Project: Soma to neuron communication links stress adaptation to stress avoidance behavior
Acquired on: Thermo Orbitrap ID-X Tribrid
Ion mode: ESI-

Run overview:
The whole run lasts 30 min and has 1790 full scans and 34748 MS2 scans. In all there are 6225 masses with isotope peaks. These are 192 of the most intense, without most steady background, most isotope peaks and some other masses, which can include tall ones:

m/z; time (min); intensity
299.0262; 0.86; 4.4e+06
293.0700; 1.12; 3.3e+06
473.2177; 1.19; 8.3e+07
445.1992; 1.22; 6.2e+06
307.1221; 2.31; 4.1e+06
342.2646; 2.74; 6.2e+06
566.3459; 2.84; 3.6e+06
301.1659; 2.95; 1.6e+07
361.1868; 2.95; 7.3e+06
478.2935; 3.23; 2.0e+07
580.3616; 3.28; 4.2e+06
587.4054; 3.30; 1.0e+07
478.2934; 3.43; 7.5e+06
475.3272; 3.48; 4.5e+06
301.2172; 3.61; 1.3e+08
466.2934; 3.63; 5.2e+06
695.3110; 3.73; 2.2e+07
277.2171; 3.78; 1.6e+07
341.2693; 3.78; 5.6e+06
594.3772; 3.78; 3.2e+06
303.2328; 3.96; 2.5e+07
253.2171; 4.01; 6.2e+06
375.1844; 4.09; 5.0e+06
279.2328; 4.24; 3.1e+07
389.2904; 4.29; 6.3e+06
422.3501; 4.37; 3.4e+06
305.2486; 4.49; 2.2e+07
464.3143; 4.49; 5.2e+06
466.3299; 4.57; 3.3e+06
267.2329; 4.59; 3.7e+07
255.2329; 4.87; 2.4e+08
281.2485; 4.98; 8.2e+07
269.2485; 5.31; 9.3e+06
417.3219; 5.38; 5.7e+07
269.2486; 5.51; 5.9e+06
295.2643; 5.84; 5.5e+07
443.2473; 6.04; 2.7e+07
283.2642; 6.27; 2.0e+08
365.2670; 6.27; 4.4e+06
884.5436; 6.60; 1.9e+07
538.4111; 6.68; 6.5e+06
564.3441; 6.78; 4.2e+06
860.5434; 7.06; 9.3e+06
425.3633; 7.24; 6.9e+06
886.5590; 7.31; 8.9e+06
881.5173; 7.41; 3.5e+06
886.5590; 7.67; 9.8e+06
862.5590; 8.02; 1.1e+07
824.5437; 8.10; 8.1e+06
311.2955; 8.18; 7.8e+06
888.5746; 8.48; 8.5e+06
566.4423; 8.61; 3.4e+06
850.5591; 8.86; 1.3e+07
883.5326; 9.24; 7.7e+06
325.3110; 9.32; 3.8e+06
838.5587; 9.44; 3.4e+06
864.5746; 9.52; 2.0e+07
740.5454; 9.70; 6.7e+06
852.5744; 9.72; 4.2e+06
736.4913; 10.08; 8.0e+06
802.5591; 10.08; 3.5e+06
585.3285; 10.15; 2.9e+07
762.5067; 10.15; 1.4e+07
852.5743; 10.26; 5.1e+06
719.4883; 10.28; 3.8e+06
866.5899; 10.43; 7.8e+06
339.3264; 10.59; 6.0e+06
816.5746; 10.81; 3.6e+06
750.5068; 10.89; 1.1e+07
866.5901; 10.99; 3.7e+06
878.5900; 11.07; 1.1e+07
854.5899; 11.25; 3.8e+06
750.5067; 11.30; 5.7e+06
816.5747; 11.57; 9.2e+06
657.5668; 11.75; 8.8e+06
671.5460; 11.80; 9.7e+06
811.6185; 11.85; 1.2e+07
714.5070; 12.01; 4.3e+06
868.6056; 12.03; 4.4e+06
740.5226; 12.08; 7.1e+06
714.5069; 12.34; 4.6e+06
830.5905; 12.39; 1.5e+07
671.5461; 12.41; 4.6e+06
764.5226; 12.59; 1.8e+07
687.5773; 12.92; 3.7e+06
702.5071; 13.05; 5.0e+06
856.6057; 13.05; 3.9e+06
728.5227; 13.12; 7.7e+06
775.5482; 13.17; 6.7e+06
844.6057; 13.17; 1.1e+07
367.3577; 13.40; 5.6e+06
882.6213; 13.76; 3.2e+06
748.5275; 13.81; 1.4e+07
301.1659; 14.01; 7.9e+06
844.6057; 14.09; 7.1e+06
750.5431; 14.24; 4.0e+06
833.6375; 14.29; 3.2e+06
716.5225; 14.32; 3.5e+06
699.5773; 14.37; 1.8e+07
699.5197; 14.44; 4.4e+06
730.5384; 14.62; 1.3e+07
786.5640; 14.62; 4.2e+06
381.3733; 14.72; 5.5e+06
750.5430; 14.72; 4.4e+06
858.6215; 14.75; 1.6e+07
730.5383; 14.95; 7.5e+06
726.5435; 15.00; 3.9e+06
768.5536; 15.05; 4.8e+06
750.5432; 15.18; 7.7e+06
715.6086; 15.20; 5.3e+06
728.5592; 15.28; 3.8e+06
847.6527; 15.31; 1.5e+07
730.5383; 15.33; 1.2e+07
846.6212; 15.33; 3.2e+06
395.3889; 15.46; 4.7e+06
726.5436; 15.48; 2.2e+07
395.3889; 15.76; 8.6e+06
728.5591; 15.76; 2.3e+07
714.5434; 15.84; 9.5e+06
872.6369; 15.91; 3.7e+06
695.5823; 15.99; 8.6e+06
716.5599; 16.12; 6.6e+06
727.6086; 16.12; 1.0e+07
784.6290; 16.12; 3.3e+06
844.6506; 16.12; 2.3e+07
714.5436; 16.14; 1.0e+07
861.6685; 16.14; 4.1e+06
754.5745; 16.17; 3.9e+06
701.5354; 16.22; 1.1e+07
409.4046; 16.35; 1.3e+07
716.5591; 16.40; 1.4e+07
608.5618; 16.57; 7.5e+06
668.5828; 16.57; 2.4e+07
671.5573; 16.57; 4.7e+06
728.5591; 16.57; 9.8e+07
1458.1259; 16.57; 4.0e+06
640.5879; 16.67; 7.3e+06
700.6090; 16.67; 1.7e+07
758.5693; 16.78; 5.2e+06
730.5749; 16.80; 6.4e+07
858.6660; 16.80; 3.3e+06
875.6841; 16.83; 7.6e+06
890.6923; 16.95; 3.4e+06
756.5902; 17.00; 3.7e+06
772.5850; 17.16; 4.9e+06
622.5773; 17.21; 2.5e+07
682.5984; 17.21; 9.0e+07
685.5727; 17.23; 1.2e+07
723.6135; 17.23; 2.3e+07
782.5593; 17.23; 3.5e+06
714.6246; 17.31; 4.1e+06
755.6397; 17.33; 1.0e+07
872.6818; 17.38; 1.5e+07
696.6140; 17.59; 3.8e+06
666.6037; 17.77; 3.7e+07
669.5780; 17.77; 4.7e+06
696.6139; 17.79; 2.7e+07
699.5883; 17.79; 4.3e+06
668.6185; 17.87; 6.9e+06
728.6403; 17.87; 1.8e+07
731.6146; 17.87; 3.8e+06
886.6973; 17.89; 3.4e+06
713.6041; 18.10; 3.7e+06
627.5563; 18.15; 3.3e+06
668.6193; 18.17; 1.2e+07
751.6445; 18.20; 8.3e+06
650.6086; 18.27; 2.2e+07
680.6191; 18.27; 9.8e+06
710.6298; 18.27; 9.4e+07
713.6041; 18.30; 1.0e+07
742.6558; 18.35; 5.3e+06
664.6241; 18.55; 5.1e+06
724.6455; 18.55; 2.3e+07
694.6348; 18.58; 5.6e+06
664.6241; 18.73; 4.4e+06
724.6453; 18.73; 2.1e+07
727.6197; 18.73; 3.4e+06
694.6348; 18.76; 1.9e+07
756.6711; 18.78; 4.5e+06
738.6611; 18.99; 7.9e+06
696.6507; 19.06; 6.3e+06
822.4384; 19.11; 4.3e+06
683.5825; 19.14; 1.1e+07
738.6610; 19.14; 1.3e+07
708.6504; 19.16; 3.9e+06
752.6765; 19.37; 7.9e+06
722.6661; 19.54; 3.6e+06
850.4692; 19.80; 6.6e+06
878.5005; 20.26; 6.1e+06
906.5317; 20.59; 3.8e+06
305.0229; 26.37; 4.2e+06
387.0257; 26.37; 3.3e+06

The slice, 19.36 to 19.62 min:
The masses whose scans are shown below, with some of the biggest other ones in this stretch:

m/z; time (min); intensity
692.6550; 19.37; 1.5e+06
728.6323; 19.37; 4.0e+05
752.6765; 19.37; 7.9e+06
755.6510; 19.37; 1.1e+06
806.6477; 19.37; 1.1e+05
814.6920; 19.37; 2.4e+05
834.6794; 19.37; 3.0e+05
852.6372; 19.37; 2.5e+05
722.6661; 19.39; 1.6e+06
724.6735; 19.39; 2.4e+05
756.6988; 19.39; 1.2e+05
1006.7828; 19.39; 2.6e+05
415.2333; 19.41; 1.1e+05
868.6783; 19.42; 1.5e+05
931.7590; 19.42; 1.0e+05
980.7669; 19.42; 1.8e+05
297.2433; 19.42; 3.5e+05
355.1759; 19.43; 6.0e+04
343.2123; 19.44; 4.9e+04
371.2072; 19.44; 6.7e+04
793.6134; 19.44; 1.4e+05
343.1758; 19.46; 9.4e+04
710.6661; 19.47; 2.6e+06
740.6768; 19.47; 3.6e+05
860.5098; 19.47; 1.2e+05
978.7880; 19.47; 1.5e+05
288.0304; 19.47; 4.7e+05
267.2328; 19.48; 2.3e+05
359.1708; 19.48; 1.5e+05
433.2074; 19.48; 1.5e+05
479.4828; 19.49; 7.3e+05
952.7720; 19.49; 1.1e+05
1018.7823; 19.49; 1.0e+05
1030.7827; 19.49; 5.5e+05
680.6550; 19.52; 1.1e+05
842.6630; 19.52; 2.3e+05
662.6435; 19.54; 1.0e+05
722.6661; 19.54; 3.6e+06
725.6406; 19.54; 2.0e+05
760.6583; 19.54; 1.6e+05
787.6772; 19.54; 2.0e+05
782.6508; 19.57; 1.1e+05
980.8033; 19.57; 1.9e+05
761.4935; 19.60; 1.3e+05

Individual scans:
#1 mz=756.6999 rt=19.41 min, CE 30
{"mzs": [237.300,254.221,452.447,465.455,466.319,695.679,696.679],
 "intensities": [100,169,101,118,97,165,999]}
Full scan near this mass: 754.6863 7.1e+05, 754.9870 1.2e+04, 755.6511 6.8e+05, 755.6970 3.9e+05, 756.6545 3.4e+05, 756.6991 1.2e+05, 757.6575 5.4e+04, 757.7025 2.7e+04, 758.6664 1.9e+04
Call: Formula candidates: C46H95NO4P-, score 0.11. Neutral losses: C2H4O2 to 696.679. The spectrum may be mixed.

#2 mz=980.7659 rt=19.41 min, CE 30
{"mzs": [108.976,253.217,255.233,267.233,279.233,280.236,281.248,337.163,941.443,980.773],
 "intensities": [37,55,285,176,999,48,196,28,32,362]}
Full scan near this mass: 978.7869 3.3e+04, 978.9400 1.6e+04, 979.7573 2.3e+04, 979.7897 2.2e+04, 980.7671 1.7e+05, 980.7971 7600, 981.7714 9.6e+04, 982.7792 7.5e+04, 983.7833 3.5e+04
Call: Likely formula C57H108NO9P ([M-H]-, ion C57H107NO9P-).
Ranked candidates for C57H108NO9P [M-H]-:
  CCCCCC=CCC=CCCCCCCCC(=O)OC(COC(=O)CCCCCCCCCCCCCCCCC)COP(=O)(O)OCCNC(=O)CCCCCCCCCCCCCCC: 0.05
  CCCCCC=CCC=CCCCCCCCC(=O)OCC(COP(=O)(O)OCCNC(=O)CCCCCCCCCCCCCCCCC)OC(=O)CCCCCCCCCCCCCCC: 0.04
  CCCCCC=CCC=CCCCCCCCC(=O)OC(COC(=O)CCCCCCCCCCCCCCC)COP(=O)(O)OCCNC(=O)CCCCCCCCCCCCCCCCC: 0.03
  not listed: 0.88
Annotated peaks:
  m/z 253.217 C16H29O2-
  m/z 255.233 C16H31O2-
  m/z 267.233 C17H31O2-
  m/z 279.233 C18H31O2-
  m/z 281.248 C18H33O2-
  m/z 980.773 C57H107NO9P- precursor

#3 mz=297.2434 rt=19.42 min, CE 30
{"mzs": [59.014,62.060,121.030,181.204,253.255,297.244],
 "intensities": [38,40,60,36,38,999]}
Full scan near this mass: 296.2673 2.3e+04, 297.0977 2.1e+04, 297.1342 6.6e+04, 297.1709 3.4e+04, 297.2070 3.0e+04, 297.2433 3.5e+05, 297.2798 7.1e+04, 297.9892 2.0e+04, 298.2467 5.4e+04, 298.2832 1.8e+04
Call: Tentative composition C18H33O3-.

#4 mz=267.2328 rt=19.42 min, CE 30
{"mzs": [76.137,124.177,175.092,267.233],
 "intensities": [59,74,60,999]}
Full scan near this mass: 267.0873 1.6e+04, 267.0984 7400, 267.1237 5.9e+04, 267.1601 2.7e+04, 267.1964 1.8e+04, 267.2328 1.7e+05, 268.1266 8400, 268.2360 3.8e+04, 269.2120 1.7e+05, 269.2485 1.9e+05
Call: Tentative composition C17H31O2-. Possibly formed in the source.

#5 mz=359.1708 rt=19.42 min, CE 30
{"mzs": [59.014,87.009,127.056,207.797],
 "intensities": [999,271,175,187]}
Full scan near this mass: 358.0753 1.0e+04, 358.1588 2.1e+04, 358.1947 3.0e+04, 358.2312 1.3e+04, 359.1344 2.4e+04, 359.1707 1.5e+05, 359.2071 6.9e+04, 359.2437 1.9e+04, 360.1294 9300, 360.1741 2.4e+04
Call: Tentative composition C17H27O8-.
Annotated peaks:
  m/z 59.014 C2H3O2-
  m/z 87.009 C3H3O3-
  m/z 127.056 C10H7-

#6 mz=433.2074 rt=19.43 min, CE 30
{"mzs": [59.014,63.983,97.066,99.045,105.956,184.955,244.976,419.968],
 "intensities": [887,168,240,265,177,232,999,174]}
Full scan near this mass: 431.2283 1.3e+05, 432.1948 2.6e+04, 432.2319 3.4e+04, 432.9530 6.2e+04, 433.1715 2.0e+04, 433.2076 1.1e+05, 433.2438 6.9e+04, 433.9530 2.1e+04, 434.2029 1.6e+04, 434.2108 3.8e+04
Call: Tentative composition C20H33O10-. This scan alone may not settle the call. Much of the strong signal is not assigned to this ion. The spectrum may be mixed.

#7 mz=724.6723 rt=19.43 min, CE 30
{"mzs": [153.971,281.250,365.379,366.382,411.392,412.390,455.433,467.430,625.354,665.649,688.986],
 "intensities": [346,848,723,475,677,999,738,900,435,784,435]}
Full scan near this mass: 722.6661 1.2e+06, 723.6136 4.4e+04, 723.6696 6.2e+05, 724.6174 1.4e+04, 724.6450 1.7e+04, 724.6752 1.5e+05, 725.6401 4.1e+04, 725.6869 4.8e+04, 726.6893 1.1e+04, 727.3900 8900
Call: Tentative composition C45H88NO5-. The selected precursor is its M+2 isotope peak.

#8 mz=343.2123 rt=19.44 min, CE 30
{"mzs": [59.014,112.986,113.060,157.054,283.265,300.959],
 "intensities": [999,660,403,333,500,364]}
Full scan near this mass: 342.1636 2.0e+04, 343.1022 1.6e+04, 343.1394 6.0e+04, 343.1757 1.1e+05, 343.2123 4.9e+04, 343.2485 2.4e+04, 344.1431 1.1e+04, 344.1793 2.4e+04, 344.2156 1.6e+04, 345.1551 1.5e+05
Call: Composition C18H31O6-; not identified further. This scan alone may not settle the call. The spectrum may be mixed.

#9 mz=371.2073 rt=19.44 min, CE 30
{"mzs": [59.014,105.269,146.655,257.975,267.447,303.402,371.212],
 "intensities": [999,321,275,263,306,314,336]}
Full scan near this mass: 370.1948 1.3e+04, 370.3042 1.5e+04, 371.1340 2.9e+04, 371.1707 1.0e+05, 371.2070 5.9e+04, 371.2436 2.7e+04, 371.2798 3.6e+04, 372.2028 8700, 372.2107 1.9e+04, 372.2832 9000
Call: Composition C19H31O7-; not identified further. This scan alone may not settle the call. Much of the strong signal is not assigned to this ion. The spectrum may be mixed.

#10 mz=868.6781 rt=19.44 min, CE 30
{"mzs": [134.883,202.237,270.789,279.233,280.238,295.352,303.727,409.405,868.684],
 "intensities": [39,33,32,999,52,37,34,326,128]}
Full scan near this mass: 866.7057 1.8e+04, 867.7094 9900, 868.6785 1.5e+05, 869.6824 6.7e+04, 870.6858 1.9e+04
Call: Likely formula C50H96NO8P ([M-H]-, ion C50H95NO8P-). Class: Glycerophospholipids.
Annotated peaks:
  m/z 279.233 C18H31O2-
  m/z 409.405 C27H53O2-
  m/z 868.684 C50H95NO8P- precursor

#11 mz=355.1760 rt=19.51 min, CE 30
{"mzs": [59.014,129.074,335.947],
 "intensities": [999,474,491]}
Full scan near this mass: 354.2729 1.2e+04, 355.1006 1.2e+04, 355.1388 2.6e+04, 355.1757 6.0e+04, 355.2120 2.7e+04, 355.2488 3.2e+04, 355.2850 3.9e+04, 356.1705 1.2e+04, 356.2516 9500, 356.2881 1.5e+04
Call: Composition C18H27O7-; not identified further. Another ion of the same compound would help confirm this.
Annotated peaks:
  m/z 59.014 C2H3O2-

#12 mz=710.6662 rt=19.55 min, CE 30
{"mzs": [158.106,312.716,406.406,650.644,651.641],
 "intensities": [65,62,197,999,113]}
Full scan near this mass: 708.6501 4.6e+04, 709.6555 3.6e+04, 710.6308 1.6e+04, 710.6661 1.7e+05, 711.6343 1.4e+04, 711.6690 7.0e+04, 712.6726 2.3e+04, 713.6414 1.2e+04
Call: A weak lead: Cer 43:0;O2, C43H87NO3, [M+HCOO]-. This scan alone may not settle the call.
Annotated peaks:
  m/z 406.406 C27H52NO-
  m/z 650.644 C42H84NO3-

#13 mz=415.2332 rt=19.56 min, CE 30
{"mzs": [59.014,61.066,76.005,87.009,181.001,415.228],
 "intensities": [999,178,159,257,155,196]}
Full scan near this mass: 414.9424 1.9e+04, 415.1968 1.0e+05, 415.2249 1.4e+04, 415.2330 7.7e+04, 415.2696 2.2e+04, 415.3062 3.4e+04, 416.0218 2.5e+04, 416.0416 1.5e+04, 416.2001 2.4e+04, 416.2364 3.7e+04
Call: Tentative composition C21H35O8-. The spectrum may be mixed.
Annotated peaks:
  m/z 59.014 C2H3O2-
  m/z 61.066 C3H9O-
  m/z 87.009 C3H3O3-

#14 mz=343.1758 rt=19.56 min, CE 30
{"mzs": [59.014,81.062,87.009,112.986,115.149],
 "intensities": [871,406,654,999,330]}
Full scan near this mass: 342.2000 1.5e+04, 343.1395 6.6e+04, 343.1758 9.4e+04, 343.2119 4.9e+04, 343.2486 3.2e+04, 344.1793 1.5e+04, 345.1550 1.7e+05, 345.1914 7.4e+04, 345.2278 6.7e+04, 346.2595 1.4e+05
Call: Tentative composition C17H27O7-. The spectrum may be mixed.
Annotated peaks:
  m/z 59.014 C2H3O2-
  m/z 87.009 C3H3O3-
  m/z 115.149 C8H19-

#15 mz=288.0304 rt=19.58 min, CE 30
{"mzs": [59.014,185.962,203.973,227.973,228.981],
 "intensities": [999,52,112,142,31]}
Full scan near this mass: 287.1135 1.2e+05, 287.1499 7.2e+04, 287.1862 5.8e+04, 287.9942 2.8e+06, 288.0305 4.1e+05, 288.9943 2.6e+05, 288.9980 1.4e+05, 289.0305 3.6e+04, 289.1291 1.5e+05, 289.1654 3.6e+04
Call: Formula candidates: C7H15NO7PS-, score 0.15. The spectrum may be mixed.

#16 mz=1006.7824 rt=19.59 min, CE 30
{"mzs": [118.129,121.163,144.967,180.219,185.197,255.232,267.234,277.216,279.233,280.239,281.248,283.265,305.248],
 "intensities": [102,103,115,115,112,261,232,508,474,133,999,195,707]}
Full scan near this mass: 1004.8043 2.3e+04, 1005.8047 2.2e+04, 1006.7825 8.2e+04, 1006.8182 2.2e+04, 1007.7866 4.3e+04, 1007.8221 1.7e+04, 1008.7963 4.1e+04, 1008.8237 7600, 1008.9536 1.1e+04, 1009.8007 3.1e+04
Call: Tentative composition C59H109NO9P-.
Annotated peaks:
  m/z 255.232 C16H31O2-
  m/z 267.234 C17H31O2-
  m/z 279.233 C18H31O2-
  m/z 281.248 C18H33O2-
  m/z 283.265 C18H35O2-
  m/z 305.248 C20H33O2-

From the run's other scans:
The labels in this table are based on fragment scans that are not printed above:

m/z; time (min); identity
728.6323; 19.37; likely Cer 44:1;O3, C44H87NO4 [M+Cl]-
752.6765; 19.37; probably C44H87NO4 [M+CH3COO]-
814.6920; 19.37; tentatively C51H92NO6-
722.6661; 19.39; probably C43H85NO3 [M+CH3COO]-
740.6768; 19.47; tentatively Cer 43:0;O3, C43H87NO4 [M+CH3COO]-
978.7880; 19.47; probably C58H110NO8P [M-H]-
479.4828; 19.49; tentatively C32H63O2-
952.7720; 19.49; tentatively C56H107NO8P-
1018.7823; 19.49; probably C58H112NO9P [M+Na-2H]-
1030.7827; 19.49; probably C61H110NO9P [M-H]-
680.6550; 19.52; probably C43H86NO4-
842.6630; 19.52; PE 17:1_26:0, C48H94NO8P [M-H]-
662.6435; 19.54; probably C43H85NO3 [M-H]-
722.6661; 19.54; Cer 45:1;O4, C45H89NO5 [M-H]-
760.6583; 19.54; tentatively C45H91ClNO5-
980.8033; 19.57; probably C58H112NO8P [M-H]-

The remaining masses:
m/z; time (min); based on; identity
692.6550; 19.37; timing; probably [M-H]- of the molecule that gives 728.6323 (likely Cer 44:1;O3)
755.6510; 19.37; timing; probably [M+NO3]- of the molecule that gives 728.6323 (likely Cer 44:1;O3)
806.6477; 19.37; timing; probably [M+CF3COO]- of the molecule that gives 728.6323 (likely Cer 44:1;O3)
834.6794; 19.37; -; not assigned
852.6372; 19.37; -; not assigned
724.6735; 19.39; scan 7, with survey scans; probably an isotope peak of 722.6661
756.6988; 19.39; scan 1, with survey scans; probably an isotope peak of 752.6765
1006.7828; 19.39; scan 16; tentatively C59H109NO9P-
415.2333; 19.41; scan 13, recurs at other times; tentatively C21H35O8- (the spectrum may be mixed) (perhaps background, or a peak's tail)
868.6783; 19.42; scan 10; probably C50H96NO8P [M-H]-
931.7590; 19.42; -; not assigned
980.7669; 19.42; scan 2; probably C57H108NO9P [M-H]-
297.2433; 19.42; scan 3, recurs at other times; tentatively C18H33O3- (perhaps background, or a peak's tail)
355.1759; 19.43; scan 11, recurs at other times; probably C18H27O7- (perhaps background, or a peak's tail)
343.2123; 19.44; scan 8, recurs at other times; probably C18H31O6- (the spectrum may be mixed) (perhaps background, or a peak's tail)
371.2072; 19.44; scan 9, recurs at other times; probably C19H31O7- (the spectrum may be mixed) (perhaps background, or a peak's tail)
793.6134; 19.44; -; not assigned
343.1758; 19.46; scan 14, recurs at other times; tentatively C17H27O7- (the spectrum may be mixed) (perhaps background, or a peak's tail)
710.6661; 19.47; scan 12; tentatively Cer 43:0;O2, C43H87NO3 [M+HCOO]-
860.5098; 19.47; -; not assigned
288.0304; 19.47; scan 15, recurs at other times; not assigned (perhaps background, or a peak's tail)
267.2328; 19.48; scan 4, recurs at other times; tentatively C17H31O2- (perhaps background, or a peak's tail)
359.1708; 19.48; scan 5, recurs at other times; tentatively C17H27O8- (perhaps background, or a peak's tail)
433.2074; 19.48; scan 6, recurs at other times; tentatively C20H33O10- (the spectrum may be mixed) (perhaps background, or a peak's tail)
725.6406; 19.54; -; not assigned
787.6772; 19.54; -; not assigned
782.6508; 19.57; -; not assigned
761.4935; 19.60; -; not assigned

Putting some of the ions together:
- At 19.37 min, 4 masses probably come from one molecule, likely Cer 44:1;O3 (C44H87NO4): 728.6323 [M+Cl]-, 692.6550 [M-H]-, 755.6510 [M+NO3]- and 806.6477 [M+CF3COO]-.